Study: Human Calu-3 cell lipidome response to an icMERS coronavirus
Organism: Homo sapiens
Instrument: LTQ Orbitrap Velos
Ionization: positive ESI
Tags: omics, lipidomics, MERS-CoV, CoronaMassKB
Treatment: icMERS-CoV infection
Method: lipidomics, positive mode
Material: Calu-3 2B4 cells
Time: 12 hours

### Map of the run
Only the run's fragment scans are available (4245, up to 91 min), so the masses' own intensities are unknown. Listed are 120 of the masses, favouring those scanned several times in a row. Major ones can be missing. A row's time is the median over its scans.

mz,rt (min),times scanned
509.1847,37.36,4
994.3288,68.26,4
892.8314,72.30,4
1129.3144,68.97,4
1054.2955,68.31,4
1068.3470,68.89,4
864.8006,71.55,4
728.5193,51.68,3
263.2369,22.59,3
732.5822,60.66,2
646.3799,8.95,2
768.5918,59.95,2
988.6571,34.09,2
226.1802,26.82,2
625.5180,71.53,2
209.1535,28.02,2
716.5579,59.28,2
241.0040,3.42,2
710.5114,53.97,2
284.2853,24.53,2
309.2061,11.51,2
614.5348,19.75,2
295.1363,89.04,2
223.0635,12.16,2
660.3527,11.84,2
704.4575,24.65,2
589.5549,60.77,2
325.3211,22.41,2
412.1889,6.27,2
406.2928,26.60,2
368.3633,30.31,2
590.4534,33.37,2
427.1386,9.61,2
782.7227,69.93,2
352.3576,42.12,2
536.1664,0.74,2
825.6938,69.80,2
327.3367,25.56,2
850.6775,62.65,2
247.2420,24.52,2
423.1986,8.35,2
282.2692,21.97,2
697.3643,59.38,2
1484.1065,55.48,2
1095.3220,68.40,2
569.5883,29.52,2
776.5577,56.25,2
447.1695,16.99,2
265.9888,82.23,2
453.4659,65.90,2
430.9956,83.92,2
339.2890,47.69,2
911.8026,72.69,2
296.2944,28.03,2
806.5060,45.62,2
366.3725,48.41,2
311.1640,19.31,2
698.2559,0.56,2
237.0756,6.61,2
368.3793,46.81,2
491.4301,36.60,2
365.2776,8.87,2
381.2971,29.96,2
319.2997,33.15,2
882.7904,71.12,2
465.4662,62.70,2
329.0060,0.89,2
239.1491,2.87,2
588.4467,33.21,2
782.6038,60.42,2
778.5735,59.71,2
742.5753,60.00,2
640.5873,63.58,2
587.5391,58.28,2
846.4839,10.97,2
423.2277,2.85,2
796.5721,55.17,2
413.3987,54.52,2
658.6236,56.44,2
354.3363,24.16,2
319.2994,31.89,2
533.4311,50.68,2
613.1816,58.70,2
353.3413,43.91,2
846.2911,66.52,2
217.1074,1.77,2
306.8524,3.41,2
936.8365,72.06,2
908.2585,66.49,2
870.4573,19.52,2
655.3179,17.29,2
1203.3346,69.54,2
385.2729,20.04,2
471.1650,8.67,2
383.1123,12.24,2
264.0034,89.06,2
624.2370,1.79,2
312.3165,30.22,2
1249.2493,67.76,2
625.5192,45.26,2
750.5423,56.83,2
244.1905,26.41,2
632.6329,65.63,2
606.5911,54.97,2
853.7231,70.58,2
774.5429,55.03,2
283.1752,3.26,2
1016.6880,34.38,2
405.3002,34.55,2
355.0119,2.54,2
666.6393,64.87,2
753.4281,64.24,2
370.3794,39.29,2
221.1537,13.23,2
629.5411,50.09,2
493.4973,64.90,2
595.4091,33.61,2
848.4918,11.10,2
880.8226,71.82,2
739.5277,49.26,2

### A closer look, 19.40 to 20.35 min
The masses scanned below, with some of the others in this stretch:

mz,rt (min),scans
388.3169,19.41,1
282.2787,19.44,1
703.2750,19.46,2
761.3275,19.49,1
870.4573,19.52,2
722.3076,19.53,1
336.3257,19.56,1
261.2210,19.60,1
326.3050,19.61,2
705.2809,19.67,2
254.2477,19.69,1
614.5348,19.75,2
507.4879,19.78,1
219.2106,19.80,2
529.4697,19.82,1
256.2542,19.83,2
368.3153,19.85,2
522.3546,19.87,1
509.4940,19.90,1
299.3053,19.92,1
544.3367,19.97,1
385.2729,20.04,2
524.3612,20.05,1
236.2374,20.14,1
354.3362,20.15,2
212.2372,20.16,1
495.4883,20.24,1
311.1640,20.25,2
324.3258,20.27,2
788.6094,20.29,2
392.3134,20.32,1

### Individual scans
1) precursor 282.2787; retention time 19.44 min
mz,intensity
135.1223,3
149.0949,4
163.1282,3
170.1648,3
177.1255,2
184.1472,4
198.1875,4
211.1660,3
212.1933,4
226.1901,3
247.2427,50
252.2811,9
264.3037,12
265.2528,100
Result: Ion formula C18H36NO+; adduct and structure open. Likely class: Fatty Acyls.
Peaks:
- 247.2427 C18H31+ (loss of H2O + NH3)
- 265.2528 C18H33O+ (loss of NH3)

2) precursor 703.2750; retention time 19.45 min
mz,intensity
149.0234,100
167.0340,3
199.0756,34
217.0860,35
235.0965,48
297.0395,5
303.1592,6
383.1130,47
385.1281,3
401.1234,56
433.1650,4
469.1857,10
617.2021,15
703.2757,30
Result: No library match. Ranked ion formulas (unconfirmed): C39H43O12+, score 0.59. If right, neutral C39H42O12, [M+H]+. Under C39H43O12+: assigned ions: 617.2021 C34H33O11+, 469.1857 C26H29O8+, 401.1234 C21H21O8+, 383.1130 C21H19O7+, 303.1592 C18H23O4+, 297.0395 C16H9O6+, 235.0965 C13H15O4+, 217.0860 C13H13O3+, 199.0756 C13H11O2+, 149.0234 C8H5O3+.

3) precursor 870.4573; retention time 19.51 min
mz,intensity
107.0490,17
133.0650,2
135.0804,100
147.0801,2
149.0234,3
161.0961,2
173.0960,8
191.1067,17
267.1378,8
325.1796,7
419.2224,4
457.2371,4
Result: Likely formula C54H60O9 ([M+NH4]+, ion C54H64NO9+).
Peaks:
- 107.0490 C7H7O+
- 135.0804 C9H11O+
- 173.0960 C12H13O+
- 191.1067 C12H15O2+
- 267.1378 C18H19O2+
- 325.1796 C21H25O3+
Chance of each structure for C54H60O9 [M+NH4]+:
- 20% CC(C)(c1ccc(O)cc1)c1ccc(OCC(O)COc2ccc(C(C)(C)c3ccc(OCC(O)COc4ccc(C(C)(C)c5ccc(OCC6CO6)cc5)cc4)cc3)cc2)cc1 (in silico)
- 4% CC1(C)c2ccc(cc2)OCC(O)COc2ccc(cc2)C(C)(C)c2ccc(cc2)OCC(O)COc2ccc(cc2)C(C)(C)c2ccc(cc2)OCC(O)COc2ccc1cc2
- 76% none of these

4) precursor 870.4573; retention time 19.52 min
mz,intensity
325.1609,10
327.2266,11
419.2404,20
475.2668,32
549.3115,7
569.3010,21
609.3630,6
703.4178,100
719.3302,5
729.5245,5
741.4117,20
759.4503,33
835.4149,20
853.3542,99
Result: Best ion formula, uncertain: C54H64NO9+. This scan alone may not settle the call.

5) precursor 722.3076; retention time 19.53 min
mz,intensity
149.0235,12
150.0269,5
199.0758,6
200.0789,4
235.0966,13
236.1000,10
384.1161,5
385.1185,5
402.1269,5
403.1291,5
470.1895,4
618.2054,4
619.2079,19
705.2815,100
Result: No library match. Ranked ion formulas (unconfirmed): C35H46F2N3O11+, score 0.09; C38H45FN3O10+, score 0.09. Mass differences fit NH3 to 705.2815.

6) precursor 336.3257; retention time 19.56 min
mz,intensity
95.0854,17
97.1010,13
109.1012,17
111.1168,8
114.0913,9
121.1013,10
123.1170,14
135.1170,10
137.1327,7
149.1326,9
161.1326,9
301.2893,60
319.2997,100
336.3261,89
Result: Ion formula C22H42NO+; adduct and structure open.
Peaks:
- 95.0854 C7H11+
- 97.1010 C7H13+
- 109.1012 C8H13+
- 111.1168 C8H15+
- 114.0913 C6H12NO+
- 121.1013 C9H13+
- 123.1170 C9H15+
- 135.1170 C10H15+
- 137.1327 C10H17+ (loss of C12H25NO)
- 149.1326 C11H17+ (loss of C11H25NO)
- 161.1326 C12H17+
- 301.2893 C22H37+ (loss of H2O + NH3)
- 319.2997 C22H39O+ (loss of NH3)
- 336.3261 C22H42NO+ precursor

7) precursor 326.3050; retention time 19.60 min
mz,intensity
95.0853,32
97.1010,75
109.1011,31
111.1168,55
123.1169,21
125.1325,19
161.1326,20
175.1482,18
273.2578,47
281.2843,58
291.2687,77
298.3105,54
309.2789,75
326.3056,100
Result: Ion formula C20H40NO2+; adduct and structure open.
Peaks:
- 95.0853 C7H11+
- 97.1010 C7H13+
- 109.1011 C8H13+
- 111.1168 C8H15+
- 123.1169 C9H15+
- 125.1325 C9H17+
- 161.1326 C12H17+
- 175.1482 C13H19+
- 273.2578 C20H33+ (loss of 2 H2O + NH3)
- 281.2843 C19H37O+ (loss of CH3NO)
- 291.2687 C20H35O+ (loss of H2O + NH3)
- 298.3105 C19H40NO+ (loss of CO)
- 309.2789 C20H37O2+ (loss of NH3)
- 326.3056 C20H40NO2+ precursor

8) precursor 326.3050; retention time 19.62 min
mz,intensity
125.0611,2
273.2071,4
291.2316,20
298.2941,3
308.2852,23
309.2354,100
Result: Best ion formula, uncertain: C20H40NO2+. Much of the strong signal is not assigned to this ion.

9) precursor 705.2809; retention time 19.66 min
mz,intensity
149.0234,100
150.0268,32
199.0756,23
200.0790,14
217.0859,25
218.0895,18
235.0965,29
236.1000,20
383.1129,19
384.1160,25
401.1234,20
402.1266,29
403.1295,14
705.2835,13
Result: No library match. Ranked ion formulas (unconfirmed): C41H41N2O9+, score 0.08.

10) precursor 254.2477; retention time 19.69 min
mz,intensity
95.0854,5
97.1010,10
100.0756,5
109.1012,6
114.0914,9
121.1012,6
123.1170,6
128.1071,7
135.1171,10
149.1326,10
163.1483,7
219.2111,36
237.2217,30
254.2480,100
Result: Likely formula C16H31NO ([M+H]+, ion C16H32NO+). Likely class: Fatty Acyls.
Peaks:
- 95.0854 C7H11+ (loss of C9H21NO)
- 97.1010 C7H13+ (loss of C9H19NO)
- 100.0756 C5H10NO+ (loss of C11H22)
- 109.1012 C8H13+ (loss of C8H19NO)
- 114.0914 C6H12NO+ (loss of C10H20)
- 121.1012 C9H13+
- 123.1170 C9H15+ (loss of C7H17NO)
- 128.1071 C7H14NO+ (loss of C9H18)
- 135.1171 C10H15+
- 219.2111 C16H27+ (loss of H2O + NH3)
- 237.2217 C16H29O+ (loss of NH3)
- 254.2480 C16H32NO+ precursor

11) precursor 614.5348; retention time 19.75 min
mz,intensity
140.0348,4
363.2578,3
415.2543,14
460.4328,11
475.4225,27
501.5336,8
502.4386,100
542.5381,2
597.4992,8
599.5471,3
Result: Best ion formula, uncertain: C36H72NO6+. This scan alone may not settle the call.
Peaks:
- 502.4386 C33H58O3+•

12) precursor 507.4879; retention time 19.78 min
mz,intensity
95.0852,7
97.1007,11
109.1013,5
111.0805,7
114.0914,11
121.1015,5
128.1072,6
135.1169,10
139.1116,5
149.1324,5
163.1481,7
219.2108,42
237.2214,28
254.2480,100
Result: Ion formula C32H63N2O2+; adduct and structure open.
Peaks:
- 95.0852 C7H11+
- 97.1007 C7H13+
- 109.1013 C8H13+
- 111.0805 C7H11O+
- 114.0914 C6H12NO+
- 121.1015 C9H13+
- 128.1072 C7H14NO+
- 135.1169 C10H15+
- 139.1116 C9H15O+
- 149.1324 C11H17+
- 163.1481 C12H19+
- 219.2108 C16H27+
- 237.2214 C16H29O+
- 254.2480 C16H32NO+

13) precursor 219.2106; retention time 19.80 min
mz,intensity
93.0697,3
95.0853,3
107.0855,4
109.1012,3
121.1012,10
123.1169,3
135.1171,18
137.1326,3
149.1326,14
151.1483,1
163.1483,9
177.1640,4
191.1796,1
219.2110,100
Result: Ion formula C16H27+; adduct and structure open.
Peaks:
- 93.0697 C7H9+ (loss of C9H18)
- 95.0853 C7H11+ (loss of C9H16)
- 107.0855 C8H11+ (loss of C8H16)
- 109.1012 C8H13+ (loss of C8H14)
- 121.1012 C9H13+ (loss of C7H14)
- 123.1169 C9H15+ (loss of C7H12)
- 135.1171 C10H15+ (loss of C6H12)
- 137.1326 C10H17+ (loss of C6H10)
- 149.1326 C11H17+ (loss of C5H10)
- 151.1483 C11H19+ (loss of C5H8)
- 163.1483 C12H19+ (loss of C4H8)
- 177.1640 C13H21+ (loss of C3H6)
- 191.1796 C14H23+ (loss of C2H4)
- 219.2110 C16H27+ precursor

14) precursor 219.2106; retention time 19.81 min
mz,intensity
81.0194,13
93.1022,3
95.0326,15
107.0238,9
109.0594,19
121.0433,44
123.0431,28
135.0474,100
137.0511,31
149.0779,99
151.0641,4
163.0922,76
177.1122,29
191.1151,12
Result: Ion formula C16H27+; adduct and structure open. This scan alone may not settle the call. Much of the strong signal is not assigned to this ion.

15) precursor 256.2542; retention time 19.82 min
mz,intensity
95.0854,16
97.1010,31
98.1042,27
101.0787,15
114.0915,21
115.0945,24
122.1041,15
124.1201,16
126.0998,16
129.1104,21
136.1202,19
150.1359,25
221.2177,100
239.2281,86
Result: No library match. No formula scored well. Mass differences fit NH3 to 239.2281, H2O + NH3 to 221.2177.

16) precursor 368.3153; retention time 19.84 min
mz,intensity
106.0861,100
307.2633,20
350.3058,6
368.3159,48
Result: Likely the lipid FA 18:2 amide of diethanolamine (C22H41NO3, [M+H]+).
Peaks:
- 106.0861 C4H12NO2+
- 307.2633 C20H35O2+ (loss of C2H7NO)
- 350.3058 C22H40NO2+ (loss of H2O)
- 368.3159 C22H42NO3+ precursor

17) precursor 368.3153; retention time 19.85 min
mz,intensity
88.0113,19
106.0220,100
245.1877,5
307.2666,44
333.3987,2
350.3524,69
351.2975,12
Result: Ion formula C22H42NO3+; adduct and structure open. This scan alone may not settle the call. Much of the strong signal is not assigned to this ion.

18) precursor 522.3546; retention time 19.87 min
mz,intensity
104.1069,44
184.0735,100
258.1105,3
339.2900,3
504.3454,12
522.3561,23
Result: LPC 18:1, C26H52NO7P, [M+H]+; lysophosphatidylcholine by its class-specific fragments.
Peaks:
- 104.1069 C5H14NO+
- 184.0735 C5H15NO4P+
- 504.3454 C26H51NO6P+ (loss of H2O)
- 522.3561 C26H53NO7P+ precursor

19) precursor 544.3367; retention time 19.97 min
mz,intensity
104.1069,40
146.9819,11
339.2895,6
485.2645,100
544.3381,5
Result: LPC 18:1, C26H52NO7P, [M+Na]+ (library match). The chain is known only by its carbons and double bonds.
Peaks:
- 104.1069 C5H14NO+
- 146.9819 C2H5NaO4P+
- 339.2895 C21H39O3+
- 485.2645 C23H43NaO7P+ (loss of C3H9N)
- 544.3381 C26H52NNaO7P+ precursor

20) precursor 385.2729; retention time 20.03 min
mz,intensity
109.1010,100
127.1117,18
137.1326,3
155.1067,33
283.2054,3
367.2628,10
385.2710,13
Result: Ion formula C25H37O3+; adduct and structure open. Likely class: Prenol lipids.
Peaks:
- 109.1010 C8H13+
- 127.1117 C8H15O+
- 155.1067 C9H15O2+
- 367.2628 C25H35O2+ (loss of H2O)
- 385.2710 C25H37O3+ precursor

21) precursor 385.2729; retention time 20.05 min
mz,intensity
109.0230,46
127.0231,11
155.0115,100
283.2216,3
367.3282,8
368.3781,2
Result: Ion formula C25H37O3+; adduct and structure open. This scan alone may not settle the call.

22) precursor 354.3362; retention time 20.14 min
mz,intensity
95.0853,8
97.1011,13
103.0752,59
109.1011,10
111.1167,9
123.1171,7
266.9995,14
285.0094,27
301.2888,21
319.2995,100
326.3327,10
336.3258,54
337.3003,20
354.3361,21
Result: Ion formula C22H44NO2+; adduct and structure open.
Peaks:
- 95.0853 C7H11+
- 97.1011 C7H13+
- 103.0752 C5H11O2+
- 109.1011 C8H13+
- 111.1167 C8H15+
- 123.1171 C9H15+
- 301.2888 C22H37+ (loss of 2 H2O + NH3)
- 319.2995 C22H39O+ (loss of H2O + NH3)
- 336.3258 C22H42NO+ (loss of H2O)
- 354.3361 C22H44NO2+ precursor

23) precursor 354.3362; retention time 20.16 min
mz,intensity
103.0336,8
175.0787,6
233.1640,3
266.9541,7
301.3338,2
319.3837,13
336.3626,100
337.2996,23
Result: Ion formula C22H44NO2+; adduct and structure open. This scan alone may not settle the call. Much of the strong signal is not assigned to this ion.

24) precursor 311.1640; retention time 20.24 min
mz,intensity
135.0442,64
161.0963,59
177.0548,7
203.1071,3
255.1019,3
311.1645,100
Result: C20H22O3, seen as [M+H]+. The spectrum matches Avobenzone, COc1ccc(C(=O)CC(=O)c2ccc(C(C)(C)C)cc2)cc1 (MSI level 2).
Peaks:
- 135.0442 C8H7O2+ methylenedioxybenzyl or methoxybenzoyl
- 161.0963 C11H13O+ (piece *C(=O)c1ccc(C(C)(C)C)cc1)
- 177.0548 C10H9O3+ (piece *C(=O)CC(=O)c1ccc(OC)cc1)
- 203.1071 C13H15O2+ (piece *C(=O)CC(=O)c1ccc(C(C)(C)C)cc1)
- 255.1019 C16H15O3+ (piece *c1ccc(C(=O)CC(=O)c2ccc(OC)cc2)cc1)
- 311.1645 C20H23O3+ precursor

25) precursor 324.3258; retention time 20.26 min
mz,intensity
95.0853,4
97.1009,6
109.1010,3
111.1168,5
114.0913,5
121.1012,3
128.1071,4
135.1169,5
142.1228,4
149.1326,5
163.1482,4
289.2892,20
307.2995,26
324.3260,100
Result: Likely formula C21H41NO ([M+H]+, ion C21H42NO+). Likely class: Fatty Acyls.
Peaks:
- 95.0853 C7H11+
- 97.1009 C7H13+
- 109.1010 C8H13+
- 111.1168 C8H15+
- 114.0913 C6H12NO+
- 121.1012 C9H13+
- 128.1071 C7H14NO+ (loss of C14H28)
- 135.1169 C10H15+
- 142.1228 C8H16NO+ (loss of C13H26)
- 149.1326 C11H17+
- 163.1482 C12H19+
- 289.2892 C21H37+ (loss of H2O + NH3)
- 307.2995 C21H39O+ (loss of NH3)
- 324.3260 C21H42NO+ precursor

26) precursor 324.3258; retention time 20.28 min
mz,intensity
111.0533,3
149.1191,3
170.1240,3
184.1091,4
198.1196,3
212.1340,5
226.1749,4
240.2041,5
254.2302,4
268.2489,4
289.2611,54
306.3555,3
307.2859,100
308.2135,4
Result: Best ion formula, uncertain: C21H42NO+.

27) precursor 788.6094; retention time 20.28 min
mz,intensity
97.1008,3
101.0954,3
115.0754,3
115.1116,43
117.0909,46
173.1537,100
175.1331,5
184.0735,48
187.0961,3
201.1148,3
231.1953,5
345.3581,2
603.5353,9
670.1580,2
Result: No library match. No formula scored well. Low-mass fragments fit 173.1537 C10H21O2+, 117.0909 C6H13O2+, 115.1116 C7H15O+.

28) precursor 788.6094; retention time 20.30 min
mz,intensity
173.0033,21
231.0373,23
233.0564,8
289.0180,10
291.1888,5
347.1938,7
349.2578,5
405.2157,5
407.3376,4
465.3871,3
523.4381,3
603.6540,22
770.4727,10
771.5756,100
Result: Best ion formula, uncertain: C40H86NO13+. This scan alone may not settle the call.

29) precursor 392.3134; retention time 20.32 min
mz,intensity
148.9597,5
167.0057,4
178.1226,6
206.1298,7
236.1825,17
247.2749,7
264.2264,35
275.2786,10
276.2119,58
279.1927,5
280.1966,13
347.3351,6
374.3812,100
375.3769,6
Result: Ion formula C22H43NNaO3+; adduct and structure open. Another ion of the same compound would help confirm this.

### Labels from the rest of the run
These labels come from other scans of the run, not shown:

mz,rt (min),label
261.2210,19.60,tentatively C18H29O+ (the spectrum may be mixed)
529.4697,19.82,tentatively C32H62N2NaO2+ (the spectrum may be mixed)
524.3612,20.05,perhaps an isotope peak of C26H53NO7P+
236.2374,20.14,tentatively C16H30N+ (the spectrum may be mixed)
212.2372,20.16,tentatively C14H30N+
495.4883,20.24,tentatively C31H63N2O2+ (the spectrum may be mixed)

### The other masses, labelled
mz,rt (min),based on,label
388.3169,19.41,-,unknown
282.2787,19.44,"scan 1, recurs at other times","C18H36NO+ (perhaps background, or a peak's tail)"
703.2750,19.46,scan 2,unknown
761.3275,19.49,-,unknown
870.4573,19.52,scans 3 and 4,probably C54H60O9 [M+NH4]+
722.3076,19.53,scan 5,unknown
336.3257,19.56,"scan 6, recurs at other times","C22H42NO+ (perhaps background, or a peak's tail)"
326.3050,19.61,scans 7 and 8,C20H40NO2+
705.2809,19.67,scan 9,unknown
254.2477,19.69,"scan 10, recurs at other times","probably C16H31NO [M+H]+ (perhaps background, or a peak's tail)"
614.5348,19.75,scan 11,tentatively C36H72NO6+
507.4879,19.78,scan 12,C32H63N2O2+
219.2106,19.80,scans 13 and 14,C16H27+
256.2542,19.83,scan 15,unknown
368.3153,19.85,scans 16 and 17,"likely FA 18:2 amide of diethanolamine, C22H41NO3 [M+H]+, usually a lab contaminant"
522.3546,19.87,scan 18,"LPC 18:1, C26H52NO7P [M+H]+"
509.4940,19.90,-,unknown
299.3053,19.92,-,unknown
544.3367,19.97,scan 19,"putatively LPC 18:1, C26H52NO7P [M+Na]+"
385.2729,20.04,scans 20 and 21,C25H37O3+
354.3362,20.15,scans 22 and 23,C22H44NO2+
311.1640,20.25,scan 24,"putatively Avobenzone, C20H22O3 [M+H]+"
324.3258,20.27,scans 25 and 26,probably C21H41NO [M+H]+
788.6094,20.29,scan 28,tentatively C40H86NO13+
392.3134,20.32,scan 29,probably C22H43NNaO3+